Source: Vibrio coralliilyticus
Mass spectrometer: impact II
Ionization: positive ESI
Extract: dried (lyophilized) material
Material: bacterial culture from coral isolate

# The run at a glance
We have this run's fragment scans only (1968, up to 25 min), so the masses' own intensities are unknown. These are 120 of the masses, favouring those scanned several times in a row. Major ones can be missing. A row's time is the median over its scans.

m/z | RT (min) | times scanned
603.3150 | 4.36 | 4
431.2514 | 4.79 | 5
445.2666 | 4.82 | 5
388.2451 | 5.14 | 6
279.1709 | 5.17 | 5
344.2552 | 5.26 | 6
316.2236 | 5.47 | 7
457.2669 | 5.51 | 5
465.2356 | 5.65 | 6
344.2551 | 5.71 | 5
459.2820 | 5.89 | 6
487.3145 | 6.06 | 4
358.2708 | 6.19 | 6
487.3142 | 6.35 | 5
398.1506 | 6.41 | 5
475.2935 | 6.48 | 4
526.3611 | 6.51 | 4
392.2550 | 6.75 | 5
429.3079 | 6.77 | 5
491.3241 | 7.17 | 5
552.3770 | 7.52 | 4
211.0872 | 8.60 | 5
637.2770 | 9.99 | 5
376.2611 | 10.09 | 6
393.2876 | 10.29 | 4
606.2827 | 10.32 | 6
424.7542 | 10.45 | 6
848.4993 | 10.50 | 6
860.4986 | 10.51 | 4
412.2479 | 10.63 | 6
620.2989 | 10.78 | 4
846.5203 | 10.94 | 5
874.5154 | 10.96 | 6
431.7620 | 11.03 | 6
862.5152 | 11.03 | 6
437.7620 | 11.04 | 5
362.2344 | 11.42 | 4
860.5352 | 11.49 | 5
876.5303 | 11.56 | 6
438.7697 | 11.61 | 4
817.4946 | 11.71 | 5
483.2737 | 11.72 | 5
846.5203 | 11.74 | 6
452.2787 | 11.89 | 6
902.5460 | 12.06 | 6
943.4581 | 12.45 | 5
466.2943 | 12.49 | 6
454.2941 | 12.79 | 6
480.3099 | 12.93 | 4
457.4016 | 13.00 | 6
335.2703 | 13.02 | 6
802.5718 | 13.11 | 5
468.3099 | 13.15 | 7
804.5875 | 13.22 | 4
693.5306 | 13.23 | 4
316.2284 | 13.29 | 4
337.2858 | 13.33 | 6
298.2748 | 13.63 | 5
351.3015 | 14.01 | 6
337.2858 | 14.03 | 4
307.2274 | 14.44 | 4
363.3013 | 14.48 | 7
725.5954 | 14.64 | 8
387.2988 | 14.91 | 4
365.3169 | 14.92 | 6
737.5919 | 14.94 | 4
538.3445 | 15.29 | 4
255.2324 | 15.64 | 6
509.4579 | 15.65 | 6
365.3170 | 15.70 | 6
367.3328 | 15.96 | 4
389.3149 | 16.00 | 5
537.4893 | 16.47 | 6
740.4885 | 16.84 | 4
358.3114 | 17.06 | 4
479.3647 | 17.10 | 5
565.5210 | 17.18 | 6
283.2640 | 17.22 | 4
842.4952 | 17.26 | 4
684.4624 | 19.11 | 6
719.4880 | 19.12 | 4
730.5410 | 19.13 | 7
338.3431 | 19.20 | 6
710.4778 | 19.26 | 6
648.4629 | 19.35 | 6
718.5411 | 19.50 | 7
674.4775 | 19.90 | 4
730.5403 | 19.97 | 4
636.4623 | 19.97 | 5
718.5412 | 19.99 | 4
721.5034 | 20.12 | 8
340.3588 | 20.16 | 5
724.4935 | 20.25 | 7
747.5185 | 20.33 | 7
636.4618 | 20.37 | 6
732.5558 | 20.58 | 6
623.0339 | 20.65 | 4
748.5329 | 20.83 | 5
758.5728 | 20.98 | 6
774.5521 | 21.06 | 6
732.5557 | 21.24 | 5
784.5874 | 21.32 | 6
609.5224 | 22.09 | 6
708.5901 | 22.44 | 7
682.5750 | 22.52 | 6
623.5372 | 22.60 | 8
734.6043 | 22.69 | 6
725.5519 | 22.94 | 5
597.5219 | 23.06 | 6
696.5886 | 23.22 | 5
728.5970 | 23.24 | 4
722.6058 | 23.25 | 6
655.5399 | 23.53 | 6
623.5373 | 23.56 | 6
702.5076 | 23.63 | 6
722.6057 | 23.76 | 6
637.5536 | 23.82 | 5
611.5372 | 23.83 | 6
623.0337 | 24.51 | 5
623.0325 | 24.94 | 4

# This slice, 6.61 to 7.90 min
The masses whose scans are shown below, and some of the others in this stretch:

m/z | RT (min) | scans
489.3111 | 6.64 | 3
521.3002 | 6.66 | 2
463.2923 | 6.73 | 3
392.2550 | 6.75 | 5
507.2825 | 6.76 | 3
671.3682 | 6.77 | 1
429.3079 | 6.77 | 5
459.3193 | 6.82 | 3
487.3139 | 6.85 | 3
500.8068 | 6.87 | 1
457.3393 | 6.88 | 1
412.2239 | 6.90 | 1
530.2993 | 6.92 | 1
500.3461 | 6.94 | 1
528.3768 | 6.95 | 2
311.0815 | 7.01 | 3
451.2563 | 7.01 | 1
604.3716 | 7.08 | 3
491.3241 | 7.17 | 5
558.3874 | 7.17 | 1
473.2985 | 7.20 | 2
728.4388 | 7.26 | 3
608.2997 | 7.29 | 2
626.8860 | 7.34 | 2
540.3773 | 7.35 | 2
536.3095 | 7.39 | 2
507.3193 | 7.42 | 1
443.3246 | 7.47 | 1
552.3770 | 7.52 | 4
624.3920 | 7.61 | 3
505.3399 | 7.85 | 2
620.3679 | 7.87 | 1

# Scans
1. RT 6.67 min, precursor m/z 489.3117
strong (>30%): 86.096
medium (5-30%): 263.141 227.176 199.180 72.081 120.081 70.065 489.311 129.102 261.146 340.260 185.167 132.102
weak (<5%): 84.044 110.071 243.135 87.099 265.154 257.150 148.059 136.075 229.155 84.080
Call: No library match. Tentative formulas, best first: C23H45N4O5S+, score 0.09. Low-mass fragments fit 132.102 C6H14NO2+, 129.102 C6H13N2O+, 120.081 C8H10N+, 86.096 C5H12N+, 72.081 C4H10N+, 70.065 C4H8N+. Possible markers: 86.096 (leucine or isoleucine immonium).

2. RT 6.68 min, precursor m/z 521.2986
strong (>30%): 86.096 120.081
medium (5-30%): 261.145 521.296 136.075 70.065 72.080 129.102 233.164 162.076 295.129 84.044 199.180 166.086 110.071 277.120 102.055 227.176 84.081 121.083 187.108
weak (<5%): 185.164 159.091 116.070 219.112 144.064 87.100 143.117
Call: C26H41N4O7+; most likely C26H40N4O7 as [M+H]+. No structure assigned. Estimated probability 0.94.
Peak formulas, by exact mass: 521.296 C26H41N4O7+ (precursor); 295.129 C14H19N2O5+; 261.145 C11H21N2O5+; 233.164 C14H21N2O+; 227.176 C12H23N2O2+; 219.112 C12H15N2O2+; 199.180 C11H23N2O+; 187.108 C8H15N2O3+; 185.164 C10H21N2O+; 166.086 C9H12NO2+; 162.076 C6H12NO4+; 159.091 C10H11N2+; 136.075 C8H10NO+; 129.102 C6H13N2O+; 120.081 C8H10N+; 116.070 C5H10NO2+; 110.071 C5H8N3+; 102.055 C4H8NO2+; 86.096 C5H12N+; 84.081 C5H10N+; 84.044 C4H6NO+; 72.080 C4H10N+; 70.065 C4H8N+

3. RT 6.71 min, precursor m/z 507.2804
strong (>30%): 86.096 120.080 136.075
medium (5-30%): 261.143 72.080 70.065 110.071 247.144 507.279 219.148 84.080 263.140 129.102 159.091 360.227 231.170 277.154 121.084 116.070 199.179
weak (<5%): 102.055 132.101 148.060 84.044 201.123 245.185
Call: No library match. No confident formula. Low-mass fragments fit 159.091 C10H11N2+, 129.102 C6H13N2O+, 120.080 C8H10N+, 116.070 C5H10NO2+, 110.071 C5H8N3+, 86.096 C5H12N+, 84.080 C5H10N+, 72.080 C4H10N+, 70.065 C4H8N+. Possible markers: 120.080 (phenylalanine immonium), 86.096 (leucine or isoleucine immonium), 70.065 (proline immonium).

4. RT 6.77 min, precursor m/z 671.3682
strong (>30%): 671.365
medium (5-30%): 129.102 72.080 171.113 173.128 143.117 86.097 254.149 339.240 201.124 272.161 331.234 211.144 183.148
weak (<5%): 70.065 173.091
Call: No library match. No confident formula. Low-mass fragments fit 173.128 C8H17N2O2+, 171.113 C8H15N2O2+, 129.102 C6H13N2O+, 86.097 C5H12N+, 72.080 C4H10N+, 70.065 C4H8N+. Possible markers: 86.097 (leucine or isoleucine immonium), 70.065 (proline immonium).

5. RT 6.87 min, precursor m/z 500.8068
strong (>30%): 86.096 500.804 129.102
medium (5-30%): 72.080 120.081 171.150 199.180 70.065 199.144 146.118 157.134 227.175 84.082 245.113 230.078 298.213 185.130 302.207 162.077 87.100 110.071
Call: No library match. No confident formula. Low-mass fragments fit 171.150 C9H19N2O+, 146.118 C7H16NO2+, 129.102 C6H13N2O+, 120.081 C8H10N+, 110.071 C5H8N3+, 86.096 C5H12N+, 72.080 C4H10N+, 70.065 C4H8N+. Possible markers: 86.096 (leucine or isoleucine immonium).

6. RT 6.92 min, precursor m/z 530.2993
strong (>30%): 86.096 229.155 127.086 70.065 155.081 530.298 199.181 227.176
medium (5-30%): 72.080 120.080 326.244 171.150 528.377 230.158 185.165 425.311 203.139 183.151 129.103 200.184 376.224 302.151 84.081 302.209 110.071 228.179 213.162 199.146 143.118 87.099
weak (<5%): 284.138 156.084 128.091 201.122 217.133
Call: C27H40N5O6+; most likely C27H39N5O6 as [M+H]+. No structure assigned. Estimated probability 0.77.
Chance of each structure for C27H39N5O6 [M+H]+: CCC(C)C(NC(=O)C1CCCN1C(=O)C(Cc1ccccc1)NC(=O)C1CCCN1C(=O)CN)C(=O)O (0.14); CCC(C)C(NC(=O)C1CCCN1C(=O)CNC(=O)C1CCCN1C(=O)C(N)Cc1ccccc1)C(=O)O (0.14); CC(C)CC(NC(=O)C1CCCN1C(=O)C(Cc1ccccc1)NC(=O)C1CCCN1C(=O)CN)C(=O)O (0.09); other (0.63)
Peak formulas, by exact mass: 530.298 C27H40N5O6+ (precursor); 376.224 C20H30N3O4+; 326.244 C17H32N3O3+; 284.138 C16H18N3O2+; 229.155 C11H21N2O3+; 227.176 C12H23N2O2+; 203.139 C9H19N2O3+; 199.181 C11H23N2O+; 185.165 C10H21N2O+; 155.081 C7H11N2O2+; 143.118 C7H15N2O+; 129.103 C6H13N2O+; 127.086 C6H11N2O+; 120.080 C8H10N+; 110.071 C5H8N3+; 86.096 C5H12N+; 84.081 C5H10N+; 72.080 C4H10N+; 70.065 C4H8N+

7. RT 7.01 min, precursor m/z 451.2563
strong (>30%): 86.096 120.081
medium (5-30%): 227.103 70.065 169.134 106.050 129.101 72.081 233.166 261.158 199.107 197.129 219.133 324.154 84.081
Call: Tentative composition C22H35N4O6+. Estimated probability 0.71.
Peak formulas, by exact mass: 324.154 C15H22N3O5+; 233.166 C14H21N2O+; 227.103 C10H15N2O4+; 197.129 C10H17N2O2+; 169.134 C9H17N2O+; 129.101 C6H13N2O+; 120.081 C8H10N+; 106.050 C3H8NO3+; 86.096 C5H12N+; 84.081 C5H10N+; 72.081 C4H10N+; 70.065 C4H8N+

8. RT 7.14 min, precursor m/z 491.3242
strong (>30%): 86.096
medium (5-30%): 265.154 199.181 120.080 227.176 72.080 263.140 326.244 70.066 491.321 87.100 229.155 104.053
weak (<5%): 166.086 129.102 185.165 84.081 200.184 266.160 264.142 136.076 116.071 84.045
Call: C26H43N4O5+; most likely C26H42N4O5 as [M+H]+. No structure assigned. Estimated probability 0.99. Class: Polypeptides.
Chance of each structure for C26H42N4O5 [M+H]+: CC(C)CC(N)C(=O)NC(CC(C)C)C(=O)NC(C(=O)NC(Cc1ccccc1)C(=O)O)C(C)C (0.13); CCC(C)C(NC(=O)C(N)CC(C)C)C(=O)NC(C(=O)NC(Cc1ccccc1)C(=O)O)C(C)C (in silico) (0.03); other (0.84)
Peak formulas, by exact mass: 491.321 C26H43N4O5+ (precursor); 326.244 C17H32N3O3+; 265.154 C14H21N2O3+; 263.140 C17H17N3+•; 229.155 C11H21N2O3+; 227.176 C12H23N2O2+; 199.181 C11H23N2O+; 185.165 C10H21N2O+; 166.086 C9H12NO2+; 129.102 C6H13N2O+; 120.080 C8H10N+; 86.096 C5H12N+; 72.080 C4H10N+; 70.066 C4H8N+

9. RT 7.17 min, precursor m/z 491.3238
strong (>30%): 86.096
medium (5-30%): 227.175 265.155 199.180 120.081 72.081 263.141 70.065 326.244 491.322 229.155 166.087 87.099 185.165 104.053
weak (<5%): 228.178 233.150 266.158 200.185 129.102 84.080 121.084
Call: C26H43N4O5+; most likely C26H42N4O5 as [M+H]+. No structure assigned. Estimated probability 0.99. Class: Polypeptides.
Chance of each structure for C26H42N4O5 [M+H]+: CC(C)CC(N)C(=O)NC(CC(C)C)C(=O)NC(C(=O)NC(Cc1ccccc1)C(=O)O)C(C)C (0.13); CCC(C)C(NC(=O)C(N)CC(C)C)C(=O)NC(C(=O)NC(Cc1ccccc1)C(=O)O)C(C)C (in silico) (0.03); other (0.84)
Peak formulas, by exact mass: 491.322 C26H43N4O5+ (precursor); 326.244 C17H32N3O3+; 265.155 C14H21N2O3+; 263.141 C17H17N3+•; 229.155 C11H21N2O3+; 227.175 C12H23N2O2+; 199.180 C11H23N2O+; 185.165 C10H21N2O+; 166.087 C9H12NO2+; 120.081 C8H10N+; 86.096 C5H12N+; 72.081 C4H10N+; 70.065 C4H8N+

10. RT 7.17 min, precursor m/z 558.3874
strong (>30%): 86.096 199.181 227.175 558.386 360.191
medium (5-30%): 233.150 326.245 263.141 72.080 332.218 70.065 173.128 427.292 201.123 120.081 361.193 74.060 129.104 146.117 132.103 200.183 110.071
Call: Tentatively CCC(C)C(NC(=O)C(N)CC(C)C)C(=O)NC(CO)C(=O)NC(CC(C)C)C(=O)NC(CC(C)C)C(=O)O or a related isomer (C27H51N5O7, [M+H]+). Estimated probability 0.51.
Peak formulas, by exact mass: 558.386 C27H52N5O7+ (precursor); 332.218 C15H30N3O5+; 263.141 C17H17N3+•; 233.150 C10H21N2O4+; 227.175 C12H23N2O2+; 201.123 C9H17N2O3+; 199.181 C11H23N2O+; 173.128 C8H17N2O2+; 146.117 C7H16NO2+; 120.081 C8H10N+; 110.071 C5H8N3+; 86.096 C5H12N+; 74.060 C3H8NO+; 72.080 C4H10N+; 70.065 C4H8N+

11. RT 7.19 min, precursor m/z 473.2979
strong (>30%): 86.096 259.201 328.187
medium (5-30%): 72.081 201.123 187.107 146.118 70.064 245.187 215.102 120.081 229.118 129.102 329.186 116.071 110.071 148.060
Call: C22H41N4O7+; most likely C22H40N4O7 as [M+H]+. No structure assigned. Estimated probability 0.99. Class: Polypeptides.
Peak formulas, by exact mass: 329.186 C19H25N2O3+; 328.187 C15H26N3O5+; 259.201 C13H27N2O3+; 245.187 C15H23N3+•; 229.118 C10H17N2O4+; 215.102 C9H15N2O4+; 201.123 C9H17N2O3+; 187.107 C8H15N2O3+; 148.060 C5H10NO4+; 146.118 C7H16NO2+; 129.102 C6H13N2O+; 120.081 C8H10N+; 116.071 C5H10NO2+; 110.071 C5H8N3+; 86.096 C5H12N+; 72.081 C4H10N+; 70.064 C4H8N+

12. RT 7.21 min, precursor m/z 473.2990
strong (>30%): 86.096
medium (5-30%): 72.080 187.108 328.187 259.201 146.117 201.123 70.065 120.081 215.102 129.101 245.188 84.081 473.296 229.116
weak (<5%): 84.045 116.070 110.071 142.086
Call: C22H41N4O7+; most likely C22H40N4O7 as [M+H]+. No structure assigned. Estimated probability 0.99. Class: Polypeptides.
Peak formulas, by exact mass: 473.296 C22H41N4O7+ (precursor); 328.187 C15H26N3O5+; 259.201 C13H27N2O3+; 215.102 C9H15N2O4+; 201.123 C9H17N2O3+; 187.108 C8H15N2O3+; 146.117 C7H16NO2+; 129.101 C6H13N2O+; 120.081 C8H10N+; 116.070 C5H10NO2+; 86.096 C5H12N+; 84.081 C5H10N+; 84.045 C4H6NO+; 72.080 C4H10N+; 70.065 C4H8N+

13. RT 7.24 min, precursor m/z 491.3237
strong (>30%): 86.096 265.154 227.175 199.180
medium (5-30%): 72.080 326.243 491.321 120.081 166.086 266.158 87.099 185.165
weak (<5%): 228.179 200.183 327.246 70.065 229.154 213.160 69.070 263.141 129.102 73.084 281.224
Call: C26H43N4O5+; most likely C26H42N4O5 as [M+H]+. No structure assigned. Estimated probability 1.00. Class: Polypeptides.
Chance of each structure for C26H42N4O5 [M+H]+: CC(C)CC(N)C(=O)NC(CC(C)C)C(=O)NC(C(=O)NC(Cc1ccccc1)C(=O)O)C(C)C (0.13); CCC(C)C(NC(=O)C(N)CC(C)C)C(=O)NC(C(=O)NC(Cc1ccccc1)C(=O)O)C(C)C (in silico) (0.03); other (0.84)
Peak formulas, by exact mass: 491.321 C26H43N4O5+ (precursor); 326.243 C17H32N3O3+; 265.154 C14H21N2O3+; 227.175 C12H23N2O2+; 199.180 C11H23N2O+; 185.165 C10H21N2O+; 166.086 C9H12NO2+; 120.081 C8H10N+; 86.096 C5H12N+; 72.080 C4H10N+

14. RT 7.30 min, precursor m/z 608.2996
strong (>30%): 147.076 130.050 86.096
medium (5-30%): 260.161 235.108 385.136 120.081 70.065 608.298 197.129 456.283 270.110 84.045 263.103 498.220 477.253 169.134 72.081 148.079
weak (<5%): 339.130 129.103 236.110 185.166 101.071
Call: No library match. No confident formula. Low-mass fragments fit 169.134 C9H17N2O+, 147.076 C5H11N2O3+, 130.050 C5H8NO3+, 120.081 C8H10N+, 86.096 C5H12N+, 84.045 C4H6NO+, 72.081 C4H10N+, 70.065 C4H8N+. Possible markers: 120.081 (phenylalanine immonium), 86.096 (leucine or isoleucine immonium), 70.065 (proline immonium).

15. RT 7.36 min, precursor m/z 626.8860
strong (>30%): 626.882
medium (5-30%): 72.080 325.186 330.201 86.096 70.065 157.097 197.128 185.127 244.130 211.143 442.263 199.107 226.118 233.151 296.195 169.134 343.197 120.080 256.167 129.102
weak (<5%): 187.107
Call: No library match. No confident formula. Low-mass fragments fit 169.134 C9H17N2O+, 120.080 C8H10N+, 86.096 C5H12N+, 72.080 C4H10N+, 70.065 C4H8N+. Possible markers: 120.080 (phenylalanine immonium), 86.096 (leucine or isoleucine immonium), 70.065 (proline immonium).

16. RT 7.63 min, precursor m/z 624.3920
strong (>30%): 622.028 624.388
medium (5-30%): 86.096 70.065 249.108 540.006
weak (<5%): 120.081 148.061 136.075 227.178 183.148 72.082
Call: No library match. No confident formula. Low-mass fragments fit 86.096 C5H12N+, 70.065 C4H8N+.

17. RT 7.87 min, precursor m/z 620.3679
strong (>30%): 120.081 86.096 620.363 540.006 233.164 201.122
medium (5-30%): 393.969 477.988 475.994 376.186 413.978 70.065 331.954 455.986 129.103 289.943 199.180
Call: Tentative composition C31H50N5O8+. Estimated probability 0.56.
Peak formulas, by exact mass: 620.363 C31H50N5O8+ (precursor); 376.186 C19H26N3O5+; 233.164 C14H21N2O+; 201.122 C9H17N2O3+; 199.180 C11H23N2O+; 129.103 C6H13N2O+; 120.081 C8H10N+; 86.096 C5H12N+; 70.065 C4H8N+

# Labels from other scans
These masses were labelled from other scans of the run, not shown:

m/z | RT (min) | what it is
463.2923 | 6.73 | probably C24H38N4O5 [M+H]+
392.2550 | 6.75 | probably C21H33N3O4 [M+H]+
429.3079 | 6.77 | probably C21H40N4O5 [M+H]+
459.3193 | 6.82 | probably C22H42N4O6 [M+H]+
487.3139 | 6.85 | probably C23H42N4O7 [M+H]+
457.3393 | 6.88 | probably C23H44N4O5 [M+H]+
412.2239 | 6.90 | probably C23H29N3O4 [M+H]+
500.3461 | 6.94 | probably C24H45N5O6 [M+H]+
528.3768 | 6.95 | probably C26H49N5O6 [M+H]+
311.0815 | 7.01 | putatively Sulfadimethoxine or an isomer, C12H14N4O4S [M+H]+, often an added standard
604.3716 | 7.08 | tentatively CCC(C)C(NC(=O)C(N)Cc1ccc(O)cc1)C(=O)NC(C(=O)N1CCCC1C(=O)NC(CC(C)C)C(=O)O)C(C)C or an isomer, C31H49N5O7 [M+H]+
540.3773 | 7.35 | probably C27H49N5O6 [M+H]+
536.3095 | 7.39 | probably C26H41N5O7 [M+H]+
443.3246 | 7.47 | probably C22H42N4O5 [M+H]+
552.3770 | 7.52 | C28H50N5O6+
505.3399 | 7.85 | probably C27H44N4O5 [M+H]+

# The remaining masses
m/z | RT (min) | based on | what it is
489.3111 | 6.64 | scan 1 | unknown
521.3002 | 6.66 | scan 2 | probably C26H40N4O7 [M+H]+
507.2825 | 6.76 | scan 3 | unknown
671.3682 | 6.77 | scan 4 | unknown
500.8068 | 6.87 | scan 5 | unknown
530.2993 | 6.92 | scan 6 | probably C27H39N5O6 [M+H]+
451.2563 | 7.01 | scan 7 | tentatively C22H35N4O6+
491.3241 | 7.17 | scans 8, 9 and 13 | probably C26H42N4O5 [M+H]+
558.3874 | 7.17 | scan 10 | tentatively CCC(C)C(NC(=O)C(N)CC(C)C)C(=O)NC(CO)C(=O)NC(CC(C)C)C(=O)NC(CC(C)C)C(=O)O or an isomer, C27H51N5O7 [M+H]+
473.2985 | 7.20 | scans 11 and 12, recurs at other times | probably C22H40N4O7 [M+H]+ (perhaps background, or a peak's tail)
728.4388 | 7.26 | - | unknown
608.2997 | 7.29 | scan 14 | unknown
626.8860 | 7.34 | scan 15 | unknown
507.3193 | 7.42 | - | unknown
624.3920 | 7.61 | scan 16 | unknown
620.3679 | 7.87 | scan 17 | tentatively C31H50N5O8+